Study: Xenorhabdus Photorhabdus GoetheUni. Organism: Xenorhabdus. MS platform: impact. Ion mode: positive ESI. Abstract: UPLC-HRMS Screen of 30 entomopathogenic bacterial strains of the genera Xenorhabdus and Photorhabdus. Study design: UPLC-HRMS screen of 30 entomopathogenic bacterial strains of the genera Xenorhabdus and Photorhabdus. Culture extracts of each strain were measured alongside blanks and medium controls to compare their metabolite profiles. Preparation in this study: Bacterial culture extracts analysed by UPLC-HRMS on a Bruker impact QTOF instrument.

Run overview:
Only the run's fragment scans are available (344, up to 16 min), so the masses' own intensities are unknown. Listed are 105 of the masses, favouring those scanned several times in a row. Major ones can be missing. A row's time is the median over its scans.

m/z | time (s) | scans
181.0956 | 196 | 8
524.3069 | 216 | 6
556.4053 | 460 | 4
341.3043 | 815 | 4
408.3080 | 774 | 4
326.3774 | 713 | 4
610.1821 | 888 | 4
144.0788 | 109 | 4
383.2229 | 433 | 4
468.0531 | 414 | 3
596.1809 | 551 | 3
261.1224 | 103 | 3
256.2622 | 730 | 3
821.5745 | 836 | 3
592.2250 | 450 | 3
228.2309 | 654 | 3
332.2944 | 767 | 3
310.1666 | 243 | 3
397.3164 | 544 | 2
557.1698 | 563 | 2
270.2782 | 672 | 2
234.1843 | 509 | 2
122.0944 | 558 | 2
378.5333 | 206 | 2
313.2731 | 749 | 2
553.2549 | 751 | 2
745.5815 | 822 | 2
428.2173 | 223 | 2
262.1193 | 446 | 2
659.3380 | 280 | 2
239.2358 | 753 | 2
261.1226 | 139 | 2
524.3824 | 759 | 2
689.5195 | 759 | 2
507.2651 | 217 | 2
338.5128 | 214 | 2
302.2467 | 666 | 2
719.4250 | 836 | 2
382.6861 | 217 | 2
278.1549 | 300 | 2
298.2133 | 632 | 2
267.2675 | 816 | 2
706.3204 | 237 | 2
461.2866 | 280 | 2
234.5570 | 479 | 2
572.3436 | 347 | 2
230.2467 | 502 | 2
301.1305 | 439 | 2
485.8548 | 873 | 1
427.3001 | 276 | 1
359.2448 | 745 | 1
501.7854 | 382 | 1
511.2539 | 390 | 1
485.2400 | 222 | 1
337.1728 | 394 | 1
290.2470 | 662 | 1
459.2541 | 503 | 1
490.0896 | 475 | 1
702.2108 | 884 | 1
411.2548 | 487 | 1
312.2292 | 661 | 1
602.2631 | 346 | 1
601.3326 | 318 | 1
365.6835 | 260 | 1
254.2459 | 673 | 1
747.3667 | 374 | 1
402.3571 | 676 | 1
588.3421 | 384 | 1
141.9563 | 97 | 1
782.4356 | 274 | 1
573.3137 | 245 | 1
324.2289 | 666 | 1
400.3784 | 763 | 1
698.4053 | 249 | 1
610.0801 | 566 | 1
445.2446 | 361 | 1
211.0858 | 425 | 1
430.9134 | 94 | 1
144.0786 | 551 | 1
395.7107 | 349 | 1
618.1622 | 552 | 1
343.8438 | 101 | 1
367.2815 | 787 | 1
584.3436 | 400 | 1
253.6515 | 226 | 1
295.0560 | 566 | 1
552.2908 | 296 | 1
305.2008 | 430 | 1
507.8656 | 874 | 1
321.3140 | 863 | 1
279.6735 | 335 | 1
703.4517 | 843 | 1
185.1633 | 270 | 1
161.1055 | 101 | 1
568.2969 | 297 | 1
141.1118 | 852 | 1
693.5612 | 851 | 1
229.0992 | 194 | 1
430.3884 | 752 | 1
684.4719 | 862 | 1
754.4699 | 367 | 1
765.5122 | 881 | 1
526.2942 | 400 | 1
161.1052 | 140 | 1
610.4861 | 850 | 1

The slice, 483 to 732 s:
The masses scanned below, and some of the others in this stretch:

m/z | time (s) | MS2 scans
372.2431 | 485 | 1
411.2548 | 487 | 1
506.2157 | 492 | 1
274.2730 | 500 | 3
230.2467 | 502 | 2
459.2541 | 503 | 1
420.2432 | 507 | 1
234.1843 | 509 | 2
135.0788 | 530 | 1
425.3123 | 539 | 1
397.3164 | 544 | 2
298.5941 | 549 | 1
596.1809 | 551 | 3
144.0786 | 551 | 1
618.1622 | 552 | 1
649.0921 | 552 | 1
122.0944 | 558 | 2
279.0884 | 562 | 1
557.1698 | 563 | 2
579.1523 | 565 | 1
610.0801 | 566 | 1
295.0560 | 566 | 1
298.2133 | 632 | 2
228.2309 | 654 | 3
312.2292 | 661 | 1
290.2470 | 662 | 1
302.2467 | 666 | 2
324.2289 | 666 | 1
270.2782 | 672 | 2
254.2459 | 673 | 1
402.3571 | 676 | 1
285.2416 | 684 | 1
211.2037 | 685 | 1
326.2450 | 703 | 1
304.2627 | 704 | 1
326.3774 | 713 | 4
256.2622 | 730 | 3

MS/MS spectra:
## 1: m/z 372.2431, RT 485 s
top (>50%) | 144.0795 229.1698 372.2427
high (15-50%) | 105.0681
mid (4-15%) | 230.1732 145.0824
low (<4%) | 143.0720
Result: Best ion formula, uncertain: C25H30N3+.
Peaks:
  m/z 105.0681 C8H9+
  m/z 144.0795 C10H10N+
  m/z 229.1698 C15H21N2+
  m/z 372.2427 precursor

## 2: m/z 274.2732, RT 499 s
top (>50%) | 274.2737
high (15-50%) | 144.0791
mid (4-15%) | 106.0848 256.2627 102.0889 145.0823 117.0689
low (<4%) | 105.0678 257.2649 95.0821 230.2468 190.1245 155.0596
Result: The ion is C16H36NO2+.

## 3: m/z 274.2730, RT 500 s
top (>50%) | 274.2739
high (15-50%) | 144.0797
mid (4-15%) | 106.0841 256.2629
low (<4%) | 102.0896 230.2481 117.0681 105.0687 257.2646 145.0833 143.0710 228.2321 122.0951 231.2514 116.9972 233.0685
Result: The ion is C16H36NO2+.
Candidates, with the chance of each:
  Palmitic acid, CCCCCCCCCCCCCCCC(=O)O as [M+NH4]+ 0.26
  Lauryldiethanolamine, CCCCCCCCCCCCN(CCO)CCO as [M+H]+ 0.18
  not listed 0.56
Peaks:
  m/z 102.0896 C5H12NO+
  m/z 106.0841 C4H12NO2+
  m/z 228.2321 C14H30NO+
  m/z 230.2481 C14H32NO+
  m/z 256.2629 C16H34NO+
  m/z 274.2739 precursor

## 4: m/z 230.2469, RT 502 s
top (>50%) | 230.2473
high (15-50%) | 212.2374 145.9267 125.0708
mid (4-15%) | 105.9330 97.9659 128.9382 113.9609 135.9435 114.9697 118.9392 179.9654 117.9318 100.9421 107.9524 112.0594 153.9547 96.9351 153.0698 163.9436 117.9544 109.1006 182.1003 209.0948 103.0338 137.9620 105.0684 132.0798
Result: Best ion formula, uncertain: C14H32NO+.

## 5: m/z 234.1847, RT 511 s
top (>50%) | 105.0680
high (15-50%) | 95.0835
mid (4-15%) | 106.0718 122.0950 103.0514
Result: The ion is C15H24NO+.
Peaks:
  m/z 95.0835 C7H11+
  m/z 105.0680 C8H9+
  m/z 122.0950 C8H12N+

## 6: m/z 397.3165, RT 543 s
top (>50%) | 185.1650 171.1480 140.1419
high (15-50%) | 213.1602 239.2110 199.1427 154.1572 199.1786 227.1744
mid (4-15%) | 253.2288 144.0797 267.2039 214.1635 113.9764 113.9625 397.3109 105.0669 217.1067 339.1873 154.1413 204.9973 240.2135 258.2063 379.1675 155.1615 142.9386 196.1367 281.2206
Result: Fragments with one fitting formula: 154.1572 C10H20N+, 140.1419 C9H18N+. Ranked ion formulas (unconfirmed): C21H41N4O3+ 0.13.

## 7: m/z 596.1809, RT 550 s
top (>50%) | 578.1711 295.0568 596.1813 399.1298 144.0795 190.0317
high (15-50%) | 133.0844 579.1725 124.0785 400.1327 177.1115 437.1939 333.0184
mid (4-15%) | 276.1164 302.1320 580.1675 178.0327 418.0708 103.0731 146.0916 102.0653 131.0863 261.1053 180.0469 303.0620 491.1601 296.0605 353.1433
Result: Precursor loses H2O to 578.1711. Ranked ion formulas (unconfirmed): C36H26N3O6+ 0.10.

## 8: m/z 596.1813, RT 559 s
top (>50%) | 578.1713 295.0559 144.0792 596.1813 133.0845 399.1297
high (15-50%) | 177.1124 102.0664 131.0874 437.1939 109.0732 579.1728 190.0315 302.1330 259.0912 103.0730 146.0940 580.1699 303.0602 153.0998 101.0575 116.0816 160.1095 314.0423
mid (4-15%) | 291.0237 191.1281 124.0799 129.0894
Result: Precursor loses H2O to 578.1713.

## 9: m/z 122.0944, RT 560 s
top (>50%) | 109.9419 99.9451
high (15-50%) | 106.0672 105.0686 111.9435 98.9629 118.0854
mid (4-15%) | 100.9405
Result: Best ion formula, uncertain: C8H12N+. The call may need more than this one scan. Much of the strong signal is not assigned to this ion.

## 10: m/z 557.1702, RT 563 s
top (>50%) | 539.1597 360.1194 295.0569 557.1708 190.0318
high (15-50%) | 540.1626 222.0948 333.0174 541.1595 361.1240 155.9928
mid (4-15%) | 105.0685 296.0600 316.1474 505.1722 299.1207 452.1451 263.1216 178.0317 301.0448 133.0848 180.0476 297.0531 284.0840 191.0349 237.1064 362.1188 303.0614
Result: Precursor loses H2O to 539.1597. Ranked ion formulas (unconfirmed): C34H25N2O6+ 0.11; C27H29N2O11+ 0.10.

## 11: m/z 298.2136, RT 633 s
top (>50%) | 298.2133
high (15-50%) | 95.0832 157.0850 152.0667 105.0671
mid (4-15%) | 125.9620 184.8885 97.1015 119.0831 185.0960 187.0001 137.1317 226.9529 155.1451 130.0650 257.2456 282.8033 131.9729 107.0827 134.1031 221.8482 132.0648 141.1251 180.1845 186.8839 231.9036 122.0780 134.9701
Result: Best ion formula, uncertain: C18H29NNaO+. Another ion of the same compound would help confirm this.

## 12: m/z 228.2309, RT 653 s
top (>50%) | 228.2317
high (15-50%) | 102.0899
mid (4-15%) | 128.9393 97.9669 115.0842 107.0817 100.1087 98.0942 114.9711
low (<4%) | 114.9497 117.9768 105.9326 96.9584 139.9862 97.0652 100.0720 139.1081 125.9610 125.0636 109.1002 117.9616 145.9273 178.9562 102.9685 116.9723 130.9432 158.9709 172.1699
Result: Best ion formula, uncertain: C14H30NO+.

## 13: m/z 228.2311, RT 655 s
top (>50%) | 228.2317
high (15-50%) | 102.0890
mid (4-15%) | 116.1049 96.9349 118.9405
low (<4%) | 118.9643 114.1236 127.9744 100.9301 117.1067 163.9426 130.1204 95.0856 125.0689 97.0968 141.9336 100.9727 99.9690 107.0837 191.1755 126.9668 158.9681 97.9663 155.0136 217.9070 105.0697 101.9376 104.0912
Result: Best ion formula, uncertain: C14H30NO+.
Candidates for C14H29NO [M+H]+, with the chance of each:
  Tetradecanamide, CCCCCCCCCCCCCC(N)=O 0.07
  CC(=O)NCCCCCCCCCC(C)C (in silico) 0.04
  not listed 0.89
Peaks:
  m/z 95.0856 C7H11+
  m/z 102.0890 C5H12NO+
  m/z 107.0837 C8H11+
  m/z 116.1049 C6H14NO+
  m/z 130.1204 C7H16NO+
  m/z 228.2317 precursor

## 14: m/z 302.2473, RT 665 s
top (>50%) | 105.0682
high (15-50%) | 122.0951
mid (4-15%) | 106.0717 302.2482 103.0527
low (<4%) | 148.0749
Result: The ion is C20H32NO+.
Peaks:
  m/z 103.0527 C8H7+
  m/z 105.0682 C8H9+
  m/z 122.0951 C8H12N+
  m/z 302.2482 precursor

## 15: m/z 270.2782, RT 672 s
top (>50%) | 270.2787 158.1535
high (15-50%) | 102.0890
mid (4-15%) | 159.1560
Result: Ion C17H36NO+, likely [M+H]+ of C17H35NO; structure open.
Candidates for C17H35NO [M+H]+, with the chance of each:
  N-octylnonanamide, CCCCCCCCNC(=O)CCCCCCCC 0.14
  N-(2-ethylhexyl)-3,5,5-trimethylhexanamide, CCCCC(CC)CNC(=O)CC(C)CC(C)(C)C 0.09
  7-methyl-N-octyloctanamide, CCCCCCCCNC(=O)CCCCCC(C)C 0.06
  not listed 0.71
Peaks:
  m/z 102.0890 C5H12NO+
  m/z 158.1535 C9H20NO+
  m/z 270.2787 precursor

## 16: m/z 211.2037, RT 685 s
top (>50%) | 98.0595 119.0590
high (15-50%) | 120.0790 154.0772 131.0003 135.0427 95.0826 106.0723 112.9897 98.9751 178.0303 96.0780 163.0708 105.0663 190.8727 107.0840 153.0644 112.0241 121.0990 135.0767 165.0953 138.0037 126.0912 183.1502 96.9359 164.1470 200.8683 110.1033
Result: Unassigned.

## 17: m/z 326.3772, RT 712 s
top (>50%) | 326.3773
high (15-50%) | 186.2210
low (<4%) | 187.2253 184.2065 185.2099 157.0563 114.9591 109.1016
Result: [M]+ of C22H48N: Didecyl-dimethylammonium, CCCCCCCCCC[N+](C)(C)CCCCCCCCCC, or an isomer much like it.
Peaks:
  m/z 186.2210 C12H28N+
  m/z 326.3773 precursor

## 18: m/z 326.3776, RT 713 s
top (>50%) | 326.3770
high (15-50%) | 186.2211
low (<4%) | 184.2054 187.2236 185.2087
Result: [M]+ of C22H48N: Didecyl-dimethylammonium, CCCCCCCCCC[N+](C)(C)CCCCCCCCCC, or an isomer much like it. Likely class: Organonitrogen compounds.
Peaks:
  m/z 184.2054 C12H26N+
  m/z 186.2211 C12H28N+
  m/z 326.3770 precursor

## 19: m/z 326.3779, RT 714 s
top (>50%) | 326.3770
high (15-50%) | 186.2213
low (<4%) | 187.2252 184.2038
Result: [M]+ of C22H48N: Didecyl-dimethylammonium, CCCCCCCCCC[N+](C)(C)CCCCCCCCCC, or an isomer much like it. Likely class: Organonitrogen compounds.
Peaks:
  m/z 184.2038 C12H26N+
  m/z 186.2213 C12H28N+
  m/z 326.3770 precursor

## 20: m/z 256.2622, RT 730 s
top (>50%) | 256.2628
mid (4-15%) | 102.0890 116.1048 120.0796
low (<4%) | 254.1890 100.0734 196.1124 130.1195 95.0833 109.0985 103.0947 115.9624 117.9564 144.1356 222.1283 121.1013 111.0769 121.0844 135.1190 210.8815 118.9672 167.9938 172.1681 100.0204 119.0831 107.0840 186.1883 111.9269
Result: Best ion formula, uncertain: C16H34NO+.
Candidates for C16H33NO [M+H]+, with the chance of each:
  N,N-dimethyltetradecanamide, CCCCCCCCCCCCCC(=O)N(C)C 0.22
  not listed 0.78
Peaks:
  m/z 95.0833 C7H11+
  m/z 100.0734 C5H10NO+
  m/z 102.0890 C5H12NO+
  m/z 107.0840 C8H11+
  m/z 109.0985 C8H13+
  m/z 116.1048 C6H14NO+
  m/z 121.1013 C9H13+
  m/z 144.1356 C8H18NO+
  m/z 172.1681 C10H22NO+
  m/z 256.2628 precursor

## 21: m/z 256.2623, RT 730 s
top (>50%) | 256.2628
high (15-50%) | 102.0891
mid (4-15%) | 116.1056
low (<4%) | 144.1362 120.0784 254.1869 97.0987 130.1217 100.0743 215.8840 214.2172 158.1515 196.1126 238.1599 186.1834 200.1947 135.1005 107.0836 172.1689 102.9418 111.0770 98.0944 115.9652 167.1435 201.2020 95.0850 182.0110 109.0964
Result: Ion C16H34NO+, likely [M+H]+ of C16H33NO; structure open.
Candidates for C16H33NO [M+H]+, with the chance of each:
  Palmitamide, CCCCCCCCCCCCCCCC(N)=O 0.10
  N,N-dimethyltetradecanamide, CCCCCCCCCCCCCC(=O)N(C)C 0.05
  N-methylpentadecanamide, CCCCCCCCCCCCCCC(=O)NC 0.04
  not listed 0.81
Peaks:
  m/z 97.0987 C7H13+
  m/z 100.0743 C5H10NO+
  m/z 102.0891 C5H12NO+
  m/z 107.0836 C8H11+
  m/z 116.1056 C6H14NO+
  m/z 130.1217 C7H16NO+
  m/z 144.1362 C8H18NO+
  m/z 158.1515 C9H20NO+
  m/z 172.1689 C10H22NO+
  m/z 186.1834 C11H24NO+
  m/z 256.2628 precursor

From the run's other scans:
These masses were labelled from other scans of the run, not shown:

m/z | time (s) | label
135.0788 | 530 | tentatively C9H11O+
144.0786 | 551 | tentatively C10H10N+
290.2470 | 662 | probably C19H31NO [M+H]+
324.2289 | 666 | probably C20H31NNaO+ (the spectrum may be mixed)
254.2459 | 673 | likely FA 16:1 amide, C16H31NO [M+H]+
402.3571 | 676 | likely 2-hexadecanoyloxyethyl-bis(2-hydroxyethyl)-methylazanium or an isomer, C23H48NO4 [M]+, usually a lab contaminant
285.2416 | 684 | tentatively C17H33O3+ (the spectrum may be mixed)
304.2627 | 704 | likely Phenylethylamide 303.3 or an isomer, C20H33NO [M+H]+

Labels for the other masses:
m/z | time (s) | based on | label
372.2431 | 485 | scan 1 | tentatively C25H30N3+
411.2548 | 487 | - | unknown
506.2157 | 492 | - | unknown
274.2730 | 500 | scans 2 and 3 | probably C16H36NO2+
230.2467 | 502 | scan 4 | tentatively C14H32NO+
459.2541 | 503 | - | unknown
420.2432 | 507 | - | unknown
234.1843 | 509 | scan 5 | C15H24NO+
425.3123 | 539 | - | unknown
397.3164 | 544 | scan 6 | unknown
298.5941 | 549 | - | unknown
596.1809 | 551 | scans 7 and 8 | unknown
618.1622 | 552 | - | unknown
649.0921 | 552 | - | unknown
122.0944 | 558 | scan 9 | tentatively C8H12N+ (the spectrum may be mixed)
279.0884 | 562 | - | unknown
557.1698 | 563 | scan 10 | unknown
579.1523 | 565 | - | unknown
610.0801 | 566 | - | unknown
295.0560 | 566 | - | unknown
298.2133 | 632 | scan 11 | tentatively C18H29NNaO+
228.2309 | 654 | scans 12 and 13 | tentatively C14H30NO+
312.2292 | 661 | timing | probably [M+Na]+ of the molecule that gives 290.2470 (C19H31NO)
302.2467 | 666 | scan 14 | C20H32NO+
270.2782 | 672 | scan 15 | probably C17H35NO [M+H]+
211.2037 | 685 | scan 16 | unknown
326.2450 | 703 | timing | probably [M+Na]+ of the molecule that gives 304.2627 (likely Phenylethylamide 303.3 or an isomer)
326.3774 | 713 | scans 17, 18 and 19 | Didecyl-dimethylammonium or an isomer, C22H48N [M]+, usually a lab contaminant
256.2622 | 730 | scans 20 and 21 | probably C16H33NO [M+H]+

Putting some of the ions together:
- At 662 s, 2 masses probably come from one molecule, C19H31NO: 290.2470 [M+H]+ and 312.2292 [M+Na]+.
- At 704 s, 2 masses probably come from one molecule, likely Phenylethylamide 303.3 or an isomer (C20H33NO): 304.2627 [M+H]+ and 326.2450 [M+Na]+.